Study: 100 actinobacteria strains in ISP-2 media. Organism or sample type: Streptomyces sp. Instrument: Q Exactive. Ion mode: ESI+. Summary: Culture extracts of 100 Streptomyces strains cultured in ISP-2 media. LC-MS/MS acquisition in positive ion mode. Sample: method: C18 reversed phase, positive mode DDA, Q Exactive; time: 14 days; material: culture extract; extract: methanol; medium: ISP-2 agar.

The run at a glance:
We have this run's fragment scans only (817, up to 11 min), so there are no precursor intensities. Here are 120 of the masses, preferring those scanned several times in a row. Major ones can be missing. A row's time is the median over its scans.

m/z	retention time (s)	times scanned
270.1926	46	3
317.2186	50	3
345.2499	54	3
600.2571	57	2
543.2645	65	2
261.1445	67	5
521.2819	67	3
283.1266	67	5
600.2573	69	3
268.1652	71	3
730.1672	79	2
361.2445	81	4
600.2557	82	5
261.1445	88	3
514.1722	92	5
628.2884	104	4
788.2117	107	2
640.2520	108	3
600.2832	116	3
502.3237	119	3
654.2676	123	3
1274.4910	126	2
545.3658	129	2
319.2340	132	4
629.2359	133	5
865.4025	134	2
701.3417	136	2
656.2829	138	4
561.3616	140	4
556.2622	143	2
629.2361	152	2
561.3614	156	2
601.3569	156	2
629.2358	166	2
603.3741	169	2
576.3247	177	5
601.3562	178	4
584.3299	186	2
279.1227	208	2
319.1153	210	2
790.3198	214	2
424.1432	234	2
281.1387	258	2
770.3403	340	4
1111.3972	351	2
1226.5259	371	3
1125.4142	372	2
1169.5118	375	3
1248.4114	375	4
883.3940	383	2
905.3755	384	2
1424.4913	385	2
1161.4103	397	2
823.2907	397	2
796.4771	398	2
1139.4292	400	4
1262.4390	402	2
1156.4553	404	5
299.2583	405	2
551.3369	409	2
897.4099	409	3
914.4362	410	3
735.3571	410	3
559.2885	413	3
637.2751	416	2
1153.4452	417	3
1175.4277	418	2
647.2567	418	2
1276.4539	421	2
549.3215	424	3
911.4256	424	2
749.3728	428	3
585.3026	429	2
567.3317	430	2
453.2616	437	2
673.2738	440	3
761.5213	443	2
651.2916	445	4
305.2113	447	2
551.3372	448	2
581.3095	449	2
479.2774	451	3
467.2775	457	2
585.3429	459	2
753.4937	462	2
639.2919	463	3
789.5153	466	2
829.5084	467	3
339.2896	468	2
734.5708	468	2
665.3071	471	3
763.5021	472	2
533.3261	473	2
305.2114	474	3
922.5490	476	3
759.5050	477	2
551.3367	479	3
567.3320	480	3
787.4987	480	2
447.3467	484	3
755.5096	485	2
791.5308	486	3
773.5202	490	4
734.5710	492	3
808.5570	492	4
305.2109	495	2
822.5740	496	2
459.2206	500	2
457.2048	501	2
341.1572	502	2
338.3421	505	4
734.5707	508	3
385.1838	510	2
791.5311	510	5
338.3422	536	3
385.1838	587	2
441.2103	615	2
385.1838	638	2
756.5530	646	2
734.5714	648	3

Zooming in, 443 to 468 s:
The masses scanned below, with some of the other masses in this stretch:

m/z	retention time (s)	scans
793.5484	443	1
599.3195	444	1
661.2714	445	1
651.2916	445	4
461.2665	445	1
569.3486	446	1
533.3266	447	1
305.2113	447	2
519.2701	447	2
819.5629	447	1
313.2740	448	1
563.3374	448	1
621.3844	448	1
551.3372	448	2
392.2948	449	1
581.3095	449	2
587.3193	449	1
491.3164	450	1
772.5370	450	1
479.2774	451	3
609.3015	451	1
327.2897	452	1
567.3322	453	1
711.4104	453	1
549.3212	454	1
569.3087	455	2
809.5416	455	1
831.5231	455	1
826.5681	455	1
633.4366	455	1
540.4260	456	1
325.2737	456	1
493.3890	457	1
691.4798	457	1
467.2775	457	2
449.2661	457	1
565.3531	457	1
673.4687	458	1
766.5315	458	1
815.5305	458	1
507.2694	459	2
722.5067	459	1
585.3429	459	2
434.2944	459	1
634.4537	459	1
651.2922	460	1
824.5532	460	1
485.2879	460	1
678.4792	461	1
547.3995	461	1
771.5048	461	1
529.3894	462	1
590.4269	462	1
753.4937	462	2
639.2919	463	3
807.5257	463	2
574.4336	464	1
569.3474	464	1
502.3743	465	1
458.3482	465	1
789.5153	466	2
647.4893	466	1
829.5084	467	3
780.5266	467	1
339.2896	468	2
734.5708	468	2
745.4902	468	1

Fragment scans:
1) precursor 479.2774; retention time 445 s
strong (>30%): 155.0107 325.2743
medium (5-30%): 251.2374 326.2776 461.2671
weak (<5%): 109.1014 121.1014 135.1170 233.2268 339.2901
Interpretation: Tentatively the lipid LPG 17:1 (C23H45O9P, [M+H-H2O]+).
Peak formulas, by exact mass:
- 461.2671: C23H42O7P+ (H2O lost)
- 339.2901: C21H39O3+
- 325.2743: C20H37O3+
- 251.2374: C17H31O+
- 155.0107: C3H8O5P+
- 109.1014: C8H13+

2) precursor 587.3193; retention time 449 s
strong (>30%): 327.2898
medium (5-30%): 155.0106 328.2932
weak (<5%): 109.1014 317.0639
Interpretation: Tentatively the lipid LPI 17:0 (C26H51O12P, [M+H]+).
Peak formulas, by exact mass:
- 327.2898: C20H39O3+
- 155.0106: C3H8O5P+

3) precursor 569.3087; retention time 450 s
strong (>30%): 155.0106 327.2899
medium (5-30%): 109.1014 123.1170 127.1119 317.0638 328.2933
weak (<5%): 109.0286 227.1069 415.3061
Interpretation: Tentatively the lipid LPI 17:0 (C26H51O12P, [M+H-H2O]+).
Peak formulas, by exact mass:
- 415.3061: C23H43O6+
- 327.2899: C20H39O3+
- 317.0638: C9H18O10P+
- 227.1069: C15H15O2+
- 155.0106: C3H8O5P+
- 127.1119: C8H15O+
- 123.1170: C9H15+
- 109.1014: C8H13+

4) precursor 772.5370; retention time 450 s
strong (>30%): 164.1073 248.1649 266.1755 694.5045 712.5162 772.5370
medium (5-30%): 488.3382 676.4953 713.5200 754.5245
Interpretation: Precursor loses H2O to 754.5245, C2H4O2 to 712.5162. Small ions: 164.1073 C10H14NO+.

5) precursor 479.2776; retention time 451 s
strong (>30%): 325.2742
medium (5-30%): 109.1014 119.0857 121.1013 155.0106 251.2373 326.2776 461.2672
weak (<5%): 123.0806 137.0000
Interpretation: Tentatively the lipid LPG 17:1 (C23H45O9P, [M+H-H2O]+).
Peak formulas, by exact mass:
- 461.2672: C23H42O7P+ (H2O lost)
- 325.2742: C20H37O3+
- 251.2373: C17H31O+
- 155.0106: C3H8O5P+
- 121.1013: C9H13+
- 119.0857: C9H11+
- 109.1014: C8H13+

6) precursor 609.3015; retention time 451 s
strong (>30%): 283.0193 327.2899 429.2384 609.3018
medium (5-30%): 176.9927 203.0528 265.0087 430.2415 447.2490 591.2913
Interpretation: Appears at about the same time as scan 2, and together they fit one molecule, C26H51O12P, as [M+H]+ there and [M+Na]+ here. That would make the ion C26H51NaO12P+.
Peak formulas, by exact mass:
- 609.3018: C26H51NaO12P+ precursor
- 591.2913: C26H49NaO11P+ (H2O lost)
- 447.2490: C20H41NaO7P+
- 429.2384: C20H39NaO6P+
- 327.2899: C20H39O3+
- 283.0193: C6H13NaO9P+
- 265.0087: C6H11NaO8P+
- 203.0528: C6H12NaO6+
- 176.9927: C3H7NaO5P+

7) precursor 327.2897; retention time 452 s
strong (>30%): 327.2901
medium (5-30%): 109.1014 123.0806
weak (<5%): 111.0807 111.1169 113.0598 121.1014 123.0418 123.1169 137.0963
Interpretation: Best ion formula, uncertain: C20H39O3+.
Peak formulas, by exact mass:
- 327.2901: C20H39O3+ precursor
- 137.0963: C9H13O+
- 123.1169: C9H15+
- 121.1014: C9H13+
- 113.0598: C6H9O2+
- 111.1169: C8H15+
- 111.0807: C7H11O+
- 109.1014: C8H13+

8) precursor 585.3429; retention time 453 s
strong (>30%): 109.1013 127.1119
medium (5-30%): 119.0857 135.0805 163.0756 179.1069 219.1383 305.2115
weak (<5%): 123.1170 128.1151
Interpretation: The ion is C34H49O8+. Likely class: Macrolides and analogues.
Peak formulas, by exact mass:
- 305.2115: C19H29O3+
- 219.1383: C14H19O2+
- 179.1069: C11H15O2+
- 163.0756: C10H11O2+
- 135.0805: C9H11O+
- 127.1119: C8H15O+
- 123.1170: C9H15+
- 119.0857: C9H11+
- 109.1013: C8H13+

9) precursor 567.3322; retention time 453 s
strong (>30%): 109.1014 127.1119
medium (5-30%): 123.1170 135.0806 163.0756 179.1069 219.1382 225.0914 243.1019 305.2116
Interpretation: The ion is C34H47O7+.
Peak formulas, by exact mass:
- 305.2116: C19H29O3+
- 243.1019: C15H15O3+
- 225.0914: C15H13O2+
- 219.1382: C14H19O2+
- 179.1069: C11H15O2+
- 163.0756: C10H11O2+
- 135.0806: C9H11O+
- 127.1119: C8H15O+
- 123.1170: C9H15+
- 109.1014: C8H13+

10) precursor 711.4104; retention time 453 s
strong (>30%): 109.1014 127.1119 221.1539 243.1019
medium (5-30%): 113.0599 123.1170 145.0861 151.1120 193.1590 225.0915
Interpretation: Ion C41H59O10+, likely [M+H]+ of C41H58O10; structure open.
Peak formulas, by exact mass:
- 243.1019: C15H15O3+
- 225.0915: C15H13O2+
- 221.1539: C14H21O2+
- 193.1590: C13H21O+
- 151.1120: C10H15O+
- 145.0861: C7H13O3+
- 127.1119: C8H15O+
- 123.1170: C9H15+
- 113.0599: C6H9O2+
- 109.1014: C8H13+

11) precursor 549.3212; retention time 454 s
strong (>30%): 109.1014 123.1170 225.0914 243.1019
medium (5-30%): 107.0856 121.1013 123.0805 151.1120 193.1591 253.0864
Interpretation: Ion C34H45O6+, likely [M+H]+ of C34H44O6; structure open.
Peak formulas, by exact mass:
- 253.0864: C16H13O3+
- 243.1019: C15H15O3+
- 225.0914: C15H13O2+
- 193.1591: C13H21O+
- 151.1120: C10H15O+
- 123.1170: C9H15+
- 121.1013: C9H13+
- 109.1014: C8H13+
- 107.0856: C8H11+

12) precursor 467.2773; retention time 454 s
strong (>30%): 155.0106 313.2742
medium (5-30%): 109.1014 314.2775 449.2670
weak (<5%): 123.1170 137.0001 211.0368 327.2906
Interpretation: The ion is C22H44O8P+. Likely class: Glycerophospholipids.
Peak formulas, by exact mass:
- 449.2670: C22H42O7P+ (H2O lost)
- 313.2742: C19H37O3+
- 155.0106: C3H8O5P+
- 109.1014: C8H13+

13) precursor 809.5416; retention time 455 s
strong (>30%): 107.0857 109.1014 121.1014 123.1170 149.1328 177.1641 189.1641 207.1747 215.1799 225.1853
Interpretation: Ion C45H77O12+, likely [M+H]+ of C45H76O12; structure open.
Peak formulas, by exact mass:
- 225.1853: C14H25O2+
- 215.1799: C16H23+
- 207.1747: C14H23O+
- 189.1641: C14H21+
- 177.1641: C13H21+
- 149.1328: C11H17+
- 123.1170: C9H15+
- 121.1014: C9H13+
- 109.1014: C8H13+
- 107.0857: C8H11+

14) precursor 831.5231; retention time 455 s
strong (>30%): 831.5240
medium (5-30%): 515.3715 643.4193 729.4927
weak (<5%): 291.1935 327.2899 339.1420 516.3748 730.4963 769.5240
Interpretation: Comes out with scan 13, and the two masses fit one molecule, C45H76O12, as [M+H]+ there and [M+Na]+ here. That would make the ion C45H76NaO12+.
Peak formulas, by exact mass:
- 831.5240: C45H76NaO12+ precursor
- 769.5240: C44H74NaO9+ (CH2O3 lost)
- 515.3715: C30H52NaO5+
- 339.1420: C15H24NaO7+
- 327.2899: C20H39O3+
- 291.1935: C16H28NaO3+

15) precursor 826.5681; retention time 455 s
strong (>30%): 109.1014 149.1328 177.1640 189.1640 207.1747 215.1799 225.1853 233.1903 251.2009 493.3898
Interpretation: Elutes with scan 13, and the two masses fit one molecule, C45H76O12, as [M+H]+ there and [M+NH4]+ here. That would make the ion C45H80NO12+.
Peak formulas, by exact mass:
- 493.3898: C30H53O5+
- 251.2009: C16H27O2+
- 233.1903: C16H25O+
- 225.1853: C14H25O2+
- 215.1799: C16H23+
- 207.1747: C14H23O+
- 189.1640: C14H21+
- 177.1640: C13H21+
- 149.1328: C11H17+
- 109.1014: C8H13+

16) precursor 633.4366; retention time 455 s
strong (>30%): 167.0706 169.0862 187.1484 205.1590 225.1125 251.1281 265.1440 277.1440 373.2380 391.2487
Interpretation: The ion is C37H61O8+.
Peak formulas, by exact mass:
- 391.2487: C23H35O5+
- 373.2380: C23H33O4+
- 277.1440: C16H21O4+
- 265.1440: C15H21O4+
- 251.1281: C14H19O4+
- 225.1125: C12H17O4+
- 205.1590: C14H21O+
- 187.1484: C14H19+
- 169.0862: C9H13O3+
- 167.0706: C9H11O3+

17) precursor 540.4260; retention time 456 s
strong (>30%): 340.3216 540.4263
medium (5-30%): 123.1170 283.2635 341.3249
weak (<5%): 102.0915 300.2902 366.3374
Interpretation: Ion C31H58NO6+, likely [M+H]+ of C31H57NO6; structure open. Likely class: Fatty Acyls.
Ranked candidates for C31H57NO6 [M+H]+:
- CCCCCCCCCCCCCCCC(=O)OCCN1C(C)(C)CC(OC(=O)CCC(=O)O)CC1(C)C (in silico) 0.23
- not listed 0.77
Peak formulas, by exact mass:
- 540.4263: C31H58NO6+ precursor
- 340.3216: C21H42NO2+
- 283.2635: C18H35O2+
- 123.1170: C9H15+

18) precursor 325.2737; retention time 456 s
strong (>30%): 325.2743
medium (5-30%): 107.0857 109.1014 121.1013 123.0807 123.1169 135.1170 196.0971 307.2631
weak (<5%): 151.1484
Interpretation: The ion is C20H37O3+.
Peak formulas, by exact mass:
- 325.2743: C20H37O3+ precursor
- 307.2631: C20H35O2+ (H2O lost)
- 151.1484: C11H19+
- 135.1170: C10H15+
- 123.1169: C9H15+
- 121.1013: C9H13+
- 109.1014: C8H13+
- 107.0857: C8H11+

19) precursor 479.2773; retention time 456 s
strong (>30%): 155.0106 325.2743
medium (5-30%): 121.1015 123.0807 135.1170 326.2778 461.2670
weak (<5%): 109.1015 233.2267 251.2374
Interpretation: Tentatively the lipid LPG 17:1 (C23H45O9P, [M+H-H2O]+).
Peak formulas, by exact mass:
- 461.2670: C23H42O7P+ (H2O lost)
- 325.2743: C20H37O3+
- 251.2374: C17H31O+
- 233.2267: C17H29+
- 155.0106: C3H8O5P+
- 135.1170: C10H15+
- 121.1015: C9H13+
- 109.1015: C8H13+

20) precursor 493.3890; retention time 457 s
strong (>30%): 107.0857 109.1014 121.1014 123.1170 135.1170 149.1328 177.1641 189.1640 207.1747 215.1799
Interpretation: The ion is C30H53O5+.
Peak formulas, by exact mass:
- 215.1799: C16H23+
- 207.1747: C14H23O+
- 189.1640: C14H21+
- 177.1641: C13H21+
- 149.1328: C11H17+
- 135.1170: C10H15+
- 123.1170: C9H15+
- 121.1014: C9H13+
- 109.1014: C8H13+
- 107.0857: C8H11+

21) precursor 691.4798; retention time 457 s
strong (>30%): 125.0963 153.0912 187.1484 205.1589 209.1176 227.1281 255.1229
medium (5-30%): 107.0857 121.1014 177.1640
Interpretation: Formula candidates: C40H67O9+, score 0.38. Small ions: 125.0963 C8H13O+, 121.1014 C9H13+, 107.0857 C8H11+.

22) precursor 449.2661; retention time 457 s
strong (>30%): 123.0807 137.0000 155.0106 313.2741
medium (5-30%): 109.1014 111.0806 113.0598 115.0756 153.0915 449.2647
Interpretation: Formula candidates: C22H42O7P+, score 0.36. Small ions: 153.0915 C9H13O2+, 115.0756 C6H11O2+, 113.0598 C6H9O2+, 111.0806 C7H11O+, 109.1014 C8H13+.

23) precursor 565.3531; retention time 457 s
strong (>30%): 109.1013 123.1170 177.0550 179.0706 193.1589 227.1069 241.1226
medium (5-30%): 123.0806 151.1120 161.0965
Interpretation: Best ion formula, uncertain: C35H49O6+.
Peak formulas, by exact mass:
- 241.1226: C16H17O2+
- 227.1069: C15H15O2+
- 193.1589: C13H21O+
- 179.0706: C10H11O3+
- 177.0550: C10H9O3+
- 161.0965: C11H13O+
- 151.1120: C10H15O+
- 123.1170: C9H15+
- 109.1013: C8H13+

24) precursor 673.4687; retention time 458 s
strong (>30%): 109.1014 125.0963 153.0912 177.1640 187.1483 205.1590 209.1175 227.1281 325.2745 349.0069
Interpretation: Best ion formula, uncertain: C40H65O8+.
Peak formulas, by exact mass:
- 325.2745: C20H37O3+
- 227.1281: C12H19O4+
- 209.1175: C12H17O3+
- 205.1590: C14H21O+
- 187.1483: C14H19+
- 177.1640: C13H21+
- 153.0912: C9H13O2+
- 125.0963: C8H13O+
- 109.1014: C8H13+

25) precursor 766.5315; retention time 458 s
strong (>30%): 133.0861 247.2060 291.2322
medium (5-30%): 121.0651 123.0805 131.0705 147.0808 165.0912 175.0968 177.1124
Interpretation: Tentatively CCCCCCCCCc1ccc(OCCOCCOCCOCCOCCOCCOCCOCCOCCOCCOCCOCCO)cc1 or a related isomer (C39H72O13, [M+NH4]+). Likely class: Phenol ethers.
Ranked candidates for C39H72O13 [M+NH4]+:
- CCCCCCCCCc1ccc(OCCOCCOCCOCCOCCOCCOCCOCCOCCOCCOCCOCCO)cc1 0.36
- CCC(C)CCC(CC)c1ccc(OCCOCCOCCOCCOCCOCCOCCOCCOCCOCCOCCOCCO)cc1 0.04
- CCCCCCC(C)(C)c1ccc(OCCOCCOCCOCCOCCOCCOCCOCCOCCOCCOCCOCCO)cc1 0.03
- not listed 0.57
Peak formulas, by exact mass:
- 291.2322: C19H31O2+
- 247.2060: C17H27O+
- 177.1124: C8H17O4+
- 175.0968: C8H15O4+
- 165.0912: C10H13O2+
- 147.0808: C10H11O+
- 133.0861: C6H13O3+
- 131.0705: C6H11O3+
- 121.0651: C8H9O+

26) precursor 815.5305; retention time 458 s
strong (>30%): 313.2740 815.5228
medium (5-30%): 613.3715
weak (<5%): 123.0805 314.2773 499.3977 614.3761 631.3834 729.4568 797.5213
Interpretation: Precursor loses H2O to 797.5213.

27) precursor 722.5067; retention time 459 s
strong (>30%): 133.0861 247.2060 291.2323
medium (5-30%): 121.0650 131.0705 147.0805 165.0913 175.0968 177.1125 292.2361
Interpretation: Tentatively CCCCCCCCCc1ccc(OCCOCCOCCOCCOCCOCCOCCOCCOCCOCCOCCO)cc1 or a related isomer (C37H68O12, [M+NH4]+). Likely class: Phenol ethers.
Ranked candidates for C37H68O12 [M+NH4]+:
- CCCCCCCCCc1ccc(OCCOCCOCCOCCOCCOCCOCCOCCOCCOCCOCCO)cc1 0.39
- CCCCCCC(C)(C)c1ccc(OCCOCCOCCOCCOCCOCCOCCOCCOCCOCCOCCO)cc1 0.05
- CCC(C)CCC(CC)c1ccc(OCCOCCOCCOCCOCCOCCOCCOCCOCCOCCOCCO)cc1 0.05
- CCCCCC(C)(CC)c1ccc(OCCOCCOCCOCCOCCOCCOCCOCCOCCOCCOCCO)cc1 0.04
- not listed 0.47
Peak formulas, by exact mass:
- 291.2323: C19H31O2+
- 247.2060: C17H27O+
- 177.1125: C8H17O4+
- 175.0968: C8H15O4+
- 165.0913: C10H13O2+
- 147.0805: C10H11O+
- 133.0861: C6H13O3+
- 131.0705: C6H11O3+
- 121.0650: C8H9O+

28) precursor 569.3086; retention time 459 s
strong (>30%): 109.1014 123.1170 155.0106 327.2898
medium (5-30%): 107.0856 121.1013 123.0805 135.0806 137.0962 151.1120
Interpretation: Best ion formula, uncertain: C26H50O11P+. Another ion of the same compound would help confirm this.
Peak formulas, by exact mass:
- 327.2898: C20H39O3+
- 155.0106: C3H8O5P+
- 151.1120: C10H15O+
- 137.0962: C9H13O+
- 135.0806: C9H11O+
- 123.1170: C9H15+
- 121.1013: C9H13+
- 109.1014: C8H13+
- 107.0856: C8H11+

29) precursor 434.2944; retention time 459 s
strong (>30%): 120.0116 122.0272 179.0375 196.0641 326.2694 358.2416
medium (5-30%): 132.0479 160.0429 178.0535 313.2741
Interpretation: Tentatively CCCCCCCCCCCCCCCC(=O)NC(CSCC(O)CO)C(=O)O or a related isomer (C22H43NO5S, [M+H]+). Likely class: Carboxylic acids and derivatives.
Peak formulas, by exact mass:
- 358.2416: C19H36NO3S+ (C3H8O2 lost)
- 326.2694: C19H36NO3+
- 313.2741: C19H37O3+
- 196.0641: C6H14NO4S+
- 179.0375: C6H11O4S+
- 178.0535: C6H12NO3S+
- 160.0429: C6H10NO2S+
- 132.0479: C5H10NOS+
- 122.0272: C3H8NO2S+
- 120.0116: C3H6NO2S+

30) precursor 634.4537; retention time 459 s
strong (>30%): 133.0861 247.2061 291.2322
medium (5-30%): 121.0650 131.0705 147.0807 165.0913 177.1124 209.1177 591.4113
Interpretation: Tentatively Nonoxynol-9, CCCCCCCCCc1ccc(OCCOCCOCCOCCOCCOCCOCCOCCOCCO)cc1 (C33H60O10, [M+NH4]+). Likely class: Phenol ethers.
Ranked candidates for C33H60O10 [M+NH4]+:
- Nonoxynol-9, CCCCCCCCCc1ccc(OCCOCCOCCOCCOCCOCCOCCOCCOCCO)cc1 0.64
- CCC(C)CC(C)(CC)c1ccc(OCCOCCOCCOCCOCCOCCOCCOCCOCCO)cc1 0.06
- CCC(C)CCC(CC)c1ccc(OCCOCCOCCOCCOCCOCCOCCOCCOCCO)cc1 0.05
- CCCCCCC(C)(C)c1ccc(OCCOCCOCCOCCOCCOCCOCCOCCOCCO)cc1 0.04
- not listed 0.21
Peak formulas, by exact mass:
- 591.4113: C31H59O10+ (C2H5N lost)
- 291.2322: C19H31O2+
- 247.2061: C17H27O+
- 209.1177: C12H17O3+
- 177.1124: C8H17O4+
- 165.0913: C10H13O2+
- 147.0807: C10H11O+
- 133.0861: C6H13O3+
- 131.0705: C6H11O3+
- 121.0650: C8H9O+

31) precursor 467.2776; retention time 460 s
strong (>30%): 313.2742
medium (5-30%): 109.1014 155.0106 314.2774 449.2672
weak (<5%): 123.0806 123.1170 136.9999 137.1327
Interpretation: Probably LPG 16:0, C22H45O9P, as [M+H-H2O]+.
Peak formulas, by exact mass:
- 449.2672: C22H42O7P+ (H2O lost)
- 313.2742: C19H37O3+
- 155.0106: C3H8O5P+
- 109.1014: C8H13+

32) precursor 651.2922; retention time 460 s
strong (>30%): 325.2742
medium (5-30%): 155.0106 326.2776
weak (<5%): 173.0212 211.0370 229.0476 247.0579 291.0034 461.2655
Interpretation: Best ion formula, uncertain: C26H53O14P2+.
Ranked candidates for C26H52O14P2 [M+H]+:
- CCCCCCCC=CCCCCCCCC(=O)OCC(O)COP(=O)(O)OCC(O)COP(=O)(O)OCC(O)CO (in silico) 0.15
- not listed 0.85
Peak formulas, by exact mass:
- 325.2742: C20H37O3+
- 155.0106: C3H8O5P+

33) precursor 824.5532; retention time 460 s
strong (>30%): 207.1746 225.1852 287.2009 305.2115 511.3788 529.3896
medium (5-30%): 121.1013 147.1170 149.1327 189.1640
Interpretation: Tentatively 21-Hydroxy-oligomycin A, CCC1C=CC=CCC(C)C(O)C(C)(O)C(=O)C(C)C(O)C(C)C(=O)C(C)C(O)C(C)C=CC(=O)OC2C(C)C(CC1O)OC1(CCC(C)C(CC(C)O)O1)C2C or a related isomer (C45H74O12, [M+NH4]+).
Ranked candidates for C45H74O12 [M+NH4]+:
- 21-Hydroxy-oligomycin A, CCC1C=CC=CCC(C)C(O)C(C)(O)C(=O)C(C)C(O)C(C)C(=O)C(C)C(O)C(C)C=CC(=O)OC2C(C)C(CC1O)OC1(CCC(C)C(CC(C)O)O1)C2C 0.41
- CCC1C=CC=CCC(C)C(C)(O)C(C)(O)C(=O)C(C)C(O)C(C)C(=O)C(C)C(O)C(C)C=CC(=O)OC2CC(CC1O)OC1(CCC(C)C(CC(C)O)O1)C2C 0.03
- not listed 0.56
Peak formulas, by exact mass:
- 529.3896: C33H53O5+
- 511.3788: C33H51O4+
- 305.2115: C19H29O3+
- 287.2009: C19H27O2+
- 225.1852: C14H25O2+
- 207.1746: C14H23O+
- 189.1640: C14H21+
- 149.1327: C11H17+
- 147.1170: C11H15+
- 121.1013: C9H13+

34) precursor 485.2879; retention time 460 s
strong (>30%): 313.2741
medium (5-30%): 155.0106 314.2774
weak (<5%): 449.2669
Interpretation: [M+H]+ of LPG 16:0, C22H45O9P; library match, given at the level the spectrum supports. Class: lysophosphatidylglycerol.
Peak formulas, by exact mass:
- 449.2669: C22H42O7P+ (2 H2O lost)
- 313.2741: C19H37O3+
- 155.0106: C3H8O5P+

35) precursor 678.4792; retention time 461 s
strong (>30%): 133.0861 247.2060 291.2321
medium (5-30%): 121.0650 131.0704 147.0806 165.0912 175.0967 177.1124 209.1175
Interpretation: Tentatively CCCCCCCCCc1ccc(OCCOCCOCCOCCOCCOCCOCCOCCOCCOCCO)cc1 or a related isomer (C35H64O11, [M+NH4]+). Likely class: Phenol ethers.
Ranked candidates for C35H64O11 [M+NH4]+:
- CCCCCCCCCc1ccc(OCCOCCOCCOCCOCCOCCOCCOCCOCCOCCO)cc1 0.34
- CC(C)CC(C)CC(C)c1ccc(OCCOCCOCCOCCOCCOCCOCCOCCOCCOCCO)cc1 0.06
- CCC(C)CCC(CC)c1ccc(OCCOCCOCCOCCOCCOCCOCCOCCOCCOCCO)cc1 0.06
- CCCCCCC(C)(C)c1ccc(OCCOCCOCCOCCOCCOCCOCCOCCOCCOCCO)cc1 0.04
- CC(C)CCCCCCc1ccc(OCCOCCOCCOCCOCCOCCOCCOCCOCCOCCO)cc1 0.03
- not listed 0.47
Peak formulas, by exact mass:
- 291.2321: C19H31O2+
- 247.2060: C17H27O+
- 209.1175: C12H17O3+
- 177.1124: C8H17O4+
- 175.0967: C8H15O4+
- 165.0912: C10H13O2+
- 147.0806: C10H11O+
- 133.0861: C6H13O3+
- 131.0704: C6H11O3+
- 121.0650: C8H9O+

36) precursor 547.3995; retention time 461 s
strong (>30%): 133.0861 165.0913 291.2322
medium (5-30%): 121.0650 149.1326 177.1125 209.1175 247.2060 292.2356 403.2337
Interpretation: Best ion formula, uncertain: C33H55O6+.
Peak formulas, by exact mass:
- 291.2322: C19H31O2+
- 247.2060: C17H27O+
- 209.1175: C12H17O3+
- 165.0913: C10H13O2+
- 149.1326: C11H17+
- 121.0650: C8H9O+

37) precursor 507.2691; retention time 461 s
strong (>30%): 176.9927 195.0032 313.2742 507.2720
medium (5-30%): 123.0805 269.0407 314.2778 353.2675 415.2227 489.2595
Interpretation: Comes out with scan 34, and the two masses fit one molecule, C22H45O9P, as [M+H]+ there and [M+Na]+ here. [M+Na]+ of LPG 16:0, C22H45O9P.
Peak formulas, by exact mass:
- 507.2720: C22H45NaO9P+ precursor
- 489.2595: C22H43NaO8P+ (H2O lost)
- 415.2227: C19H37NaO6P+ (C3H8O3 lost)
- 353.2675: C19H38NaO4+
- 313.2742: C19H37O3+
- 269.0407: C6H15NaO8P+
- 195.0032: C3H9NaO6P+
- 176.9927: C3H7NaO5P+

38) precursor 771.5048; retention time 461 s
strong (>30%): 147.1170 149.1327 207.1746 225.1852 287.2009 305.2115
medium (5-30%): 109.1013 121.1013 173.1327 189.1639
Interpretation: Elutes with scan 33, and together they fit one molecule, C45H74O12, as [M+NH4]+ there and [M+H-2H2O]+ here. The ion is then C45H71O10+.
Peak formulas, by exact mass:
- 305.2115: C19H29O3+
- 287.2009: C19H27O2+
- 225.1852: C14H25O2+
- 207.1746: C14H23O+
- 189.1639: C14H21+
- 173.1327: C13H17+
- 149.1327: C11H17+
- 147.1170: C11H15+
- 121.1013: C9H13+
- 109.1013: C8H13+

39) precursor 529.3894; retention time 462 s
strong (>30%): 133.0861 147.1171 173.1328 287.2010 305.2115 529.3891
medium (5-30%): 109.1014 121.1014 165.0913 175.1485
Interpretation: Best ion formula, uncertain: C33H53O5+.
Peak formulas, by exact mass:
- 529.3891: C33H53O5+ precursor
- 305.2115: C19H29O3+
- 287.2010: C19H27O2+
- 175.1485: C13H19+
- 173.1328: C13H17+
- 165.0913: C10H13O2+
- 147.1171: C11H15+
- 121.1014: C9H13+
- 109.1014: C8H13+

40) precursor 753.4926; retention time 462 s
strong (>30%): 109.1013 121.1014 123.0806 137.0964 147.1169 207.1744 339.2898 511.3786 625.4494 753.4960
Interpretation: Best ion formula, uncertain: C45H69O9+. Another ion of the same compound would help confirm this.
Peak formulas, by exact mass:
- 753.4960: C45H69O9+ precursor
- 625.4494: C39H61O6+
- 511.3786: C33H51O4+
- 339.2898: C21H39O3+
- 207.1744: C14H23O+
- 147.1169: C11H15+
- 137.0964: C9H13O+
- 121.1014: C9H13+
- 109.1013: C8H13+

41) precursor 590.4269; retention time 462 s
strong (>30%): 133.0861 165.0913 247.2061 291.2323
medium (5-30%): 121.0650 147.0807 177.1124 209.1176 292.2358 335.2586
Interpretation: Tentatively CCCCCCCCCc1ccc(OCCOCCOCCOCCOCCOCCOCCOCCO)cc1 or a related isomer (C31H56O9, [M+NH4]+).
Ranked candidates for C31H56O9 [M+NH4]+:
- CCCCCCCCCc1ccc(OCCOCCOCCOCCOCCOCCOCCOCCO)cc1 0.32
- CCCCCCC(C)(C)c1ccc(OCCOCCOCCOCCOCCOCCOCCOCCO)cc1 0.06
- CCC(C)CCC(CC)c1ccc(OCCOCCOCCOCCOCCOCCOCCOCCO)cc1 0.04
- CCCCC(CCCC)c1ccc(OCCOCCOCCOCCOCCOCCOCCOCCO)cc1 0.04
- CCCCCC(C)(CC)c1ccc(OCCOCCOCCOCCOCCOCCOCCOCCO)cc1 0.03
- not listed 0.51
Peak formulas, by exact mass:
- 291.2323: C19H31O2+
- 247.2061: C17H27O+
- 209.1176: C12H17O3+
- 165.0913: C10H13O2+
- 147.0807: C10H11O+
- 121.0650: C8H9O+

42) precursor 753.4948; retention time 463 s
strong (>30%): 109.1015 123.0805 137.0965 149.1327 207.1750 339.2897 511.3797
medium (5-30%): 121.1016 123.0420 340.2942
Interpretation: Best ion formula, uncertain: C45H69O9+. Another ion of the same compound would help confirm this.
Peak formulas, by exact mass:
- 511.3797: C33H51O4+
- 339.2897: C21H39O3+
- 207.1750: C14H23O+
- 149.1327: C11H17+
- 137.0965: C9H13O+
- 121.1016: C9H13+
- 109.1015: C8H13+

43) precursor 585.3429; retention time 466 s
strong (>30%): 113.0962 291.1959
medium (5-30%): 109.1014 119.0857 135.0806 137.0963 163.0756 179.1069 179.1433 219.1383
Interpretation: Best ion formula, uncertain: C34H49O8+.
Peak formulas, by exact mass:
- 291.1959: C18H27O3+
- 219.1383: C14H19O2+
- 179.1433: C12H19O+
- 179.1069: C11H15O2+
- 163.0756: C10H11O2+
- 137.0963: C9H13O+
- 135.0806: C9H11O+
- 119.0857: C9H11+
- 113.0962: C7H13O+
- 109.1014: C8H13+

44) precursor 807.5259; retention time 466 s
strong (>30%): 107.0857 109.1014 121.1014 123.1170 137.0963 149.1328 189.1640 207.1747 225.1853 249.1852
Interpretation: Elutes with scan 33, and the two masses fit one molecule, C45H74O12, as [M+NH4]+ there and [M+H]+ here. Likely 21-Hydroxy-oligomycin A, CCC1C=CC=CCC(C)C(O)C(C)(O)C(=O)C(C)C(O)C(C)C(=O)C(C)C(O)C(C)C=CC(=O)OC2C(C)C(CC1O)OC1(CCC(C)C(CC(C)O)O1)C2C or a close isomer (C45H74O12, [M+H]+).
Peak formulas, by exact mass:
- 249.1852: C16H25O2+
- 225.1853: C14H25O2+
- 207.1747: C14H23O+
- 189.1640: C14H21+
- 149.1328: C11H17+
- 137.0963: C9H13O+
- 123.1170: C9H15+
- 121.1014: C9H13+
- 109.1014: C8H13+
- 107.0857: C8H11+

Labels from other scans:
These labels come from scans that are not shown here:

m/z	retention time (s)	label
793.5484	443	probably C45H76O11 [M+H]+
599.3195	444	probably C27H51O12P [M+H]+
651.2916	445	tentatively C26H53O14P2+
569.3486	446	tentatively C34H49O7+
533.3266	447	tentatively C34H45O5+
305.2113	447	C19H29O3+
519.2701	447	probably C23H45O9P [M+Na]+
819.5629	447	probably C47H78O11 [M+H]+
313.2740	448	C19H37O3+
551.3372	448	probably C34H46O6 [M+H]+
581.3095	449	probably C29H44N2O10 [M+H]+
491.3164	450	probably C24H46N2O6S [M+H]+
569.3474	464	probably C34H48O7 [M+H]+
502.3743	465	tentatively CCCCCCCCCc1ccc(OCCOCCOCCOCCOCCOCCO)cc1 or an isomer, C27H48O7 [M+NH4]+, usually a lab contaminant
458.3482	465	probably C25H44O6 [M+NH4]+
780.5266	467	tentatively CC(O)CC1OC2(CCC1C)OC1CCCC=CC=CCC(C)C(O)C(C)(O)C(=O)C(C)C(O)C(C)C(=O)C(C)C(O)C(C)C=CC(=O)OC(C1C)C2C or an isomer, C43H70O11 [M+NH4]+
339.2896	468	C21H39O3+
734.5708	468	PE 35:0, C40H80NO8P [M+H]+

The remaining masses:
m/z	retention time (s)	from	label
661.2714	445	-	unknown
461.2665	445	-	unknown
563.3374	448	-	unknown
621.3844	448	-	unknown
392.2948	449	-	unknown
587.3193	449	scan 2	tentatively LPI 17:0, C26H51O12P [M+H]+
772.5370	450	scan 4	unknown
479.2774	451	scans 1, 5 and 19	tentatively LPG 17:1, C23H45O9P [M+H-H2O]+
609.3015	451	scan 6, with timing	probably [M+Na]+ of the molecule that gives 587.3193 (tentatively LPI 17:0)
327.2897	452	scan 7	tentatively C20H39O3+
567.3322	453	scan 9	C34H47O7+
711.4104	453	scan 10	probably C41H58O10 [M+H]+
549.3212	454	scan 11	probably C34H44O6 [M+H]+
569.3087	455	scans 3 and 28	tentatively LPI 17:0, C26H51O12P [M+H-H2O]+
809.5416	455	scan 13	probably C45H76O12 [M+H]+
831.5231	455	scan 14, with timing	probably [M+Na]+ of the molecule that gives 809.5416 (C45H76O12)
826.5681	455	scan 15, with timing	probably [M+NH4]+ of the molecule that gives 809.5416 (C45H76O12)
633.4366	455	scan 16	C37H61O8+
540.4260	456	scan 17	probably C31H57NO6 [M+H]+
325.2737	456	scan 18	C20H37O3+
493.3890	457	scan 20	C30H53O5+
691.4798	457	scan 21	unknown
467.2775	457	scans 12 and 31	likely LPG 16:0, C22H45O9P [M+H-H2O]+
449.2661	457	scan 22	unknown
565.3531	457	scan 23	tentatively C35H49O6+
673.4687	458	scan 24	tentatively C40H65O8+
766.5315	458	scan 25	tentatively CCCCCCCCCc1ccc(OCCOCCOCCOCCOCCOCCOCCOCCOCCOCCOCCOCCO)cc1 or an isomer, C39H72O13 [M+NH4]+, usually a lab contaminant
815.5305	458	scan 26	unknown
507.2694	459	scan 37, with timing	probably [M+Na]+ of the molecule that gives 485.2879 (putatively LPG 16:0)
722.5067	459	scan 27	tentatively CCCCCCCCCc1ccc(OCCOCCOCCOCCOCCOCCOCCOCCOCCOCCOCCO)cc1 or an isomer, C37H68O12 [M+NH4]+, usually a lab contaminant
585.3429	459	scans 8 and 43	C34H49O8+
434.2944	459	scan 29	tentatively CCCCCCCCCCCCCCCC(=O)NC(CSCC(O)CO)C(=O)O or an isomer, C22H43NO5S [M+H]+
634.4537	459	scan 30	tentatively Nonoxynol-9, C33H60O10 [M+NH4]+, usually a lab contaminant
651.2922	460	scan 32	tentatively C26H53O14P2+
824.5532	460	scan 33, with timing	probably [M+NH4]+ of the molecule that gives 807.5257 (likely 21-Hydroxy-oligomycin A or an isomer)
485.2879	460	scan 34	putatively LPG 16:0, C22H45O9P [M+H]+
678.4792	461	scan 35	tentatively CCCCCCCCCc1ccc(OCCOCCOCCOCCOCCOCCOCCOCCOCCOCCO)cc1 or an isomer, C35H64O11 [M+NH4]+, usually a lab contaminant
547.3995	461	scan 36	tentatively C33H55O6+
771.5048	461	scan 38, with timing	probably [M+H-2H2O]+ of the molecule that gives 807.5257 (likely 21-Hydroxy-oligomycin A or an isomer)
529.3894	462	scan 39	tentatively C33H53O5+
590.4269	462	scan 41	tentatively CCCCCCCCCc1ccc(OCCOCCOCCOCCOCCOCCOCCOCCO)cc1 or an isomer, C31H56O9 [M+NH4]+, usually a lab contaminant
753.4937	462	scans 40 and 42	tentatively C45H69O9+
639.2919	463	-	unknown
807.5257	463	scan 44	likely 21-Hydroxy-oligomycin A or an isomer, C45H74O12 [M+H]+
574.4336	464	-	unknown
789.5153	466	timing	probably [M+H-H2O]+ of the molecule that gives 807.5257 (likely 21-Hydroxy-oligomycin A or an isomer)
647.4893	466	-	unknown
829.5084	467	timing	probably [M+Na]+ of the molecule that gives 807.5257 (likely 21-Hydroxy-oligomycin A or an isomer)
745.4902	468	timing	probably [M+H-H2O]+ of the molecule that gives 780.5266 (C43H70O11)

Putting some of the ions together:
- At 449 s, 2 masses probably come from one molecule, tentatively LPI 17:0 (C26H51O12P): 587.3193 [M+H]+ and 609.3015 [M+Na]+.
- At 455 s, 3 masses probably come from one molecule, C45H76O12: 809.5416 [M+H]+, 831.5231 [M+Na]+ and 826.5681 [M+NH4]+.
- At 460 s, 2 masses probably come from one molecule, putatively LPG 16:0 (C22H45O9P): 485.2879 [M+H]+ and 507.2694 [M+Na]+.
- At 463 s, 5 masses probably come from one molecule, likely 21-Hydroxy-oligomycin A or an isomer (C45H74O12): 807.5257 [M+H]+, 829.5084 [M+Na]+, 824.5532 [M+NH4]+, 789.5153 [M+H-H2O]+ and 771.5048 [M+H-2H2O]+.
- At 467 s, 2 masses probably come from one molecule, tentatively CC(O)CC1OC2(CCC1C)OC1CCCC=CC=CCC(C)C(O)C(C)(O)C(=O)C(C)C(O)C(C)C(=O)C(C)C(O)C(C)C=CC(=O)OC(C1C)C2C or an isomer (C43H70O11): 780.5266 [M+NH4]+ and 745.4902 [M+H-H2O]+.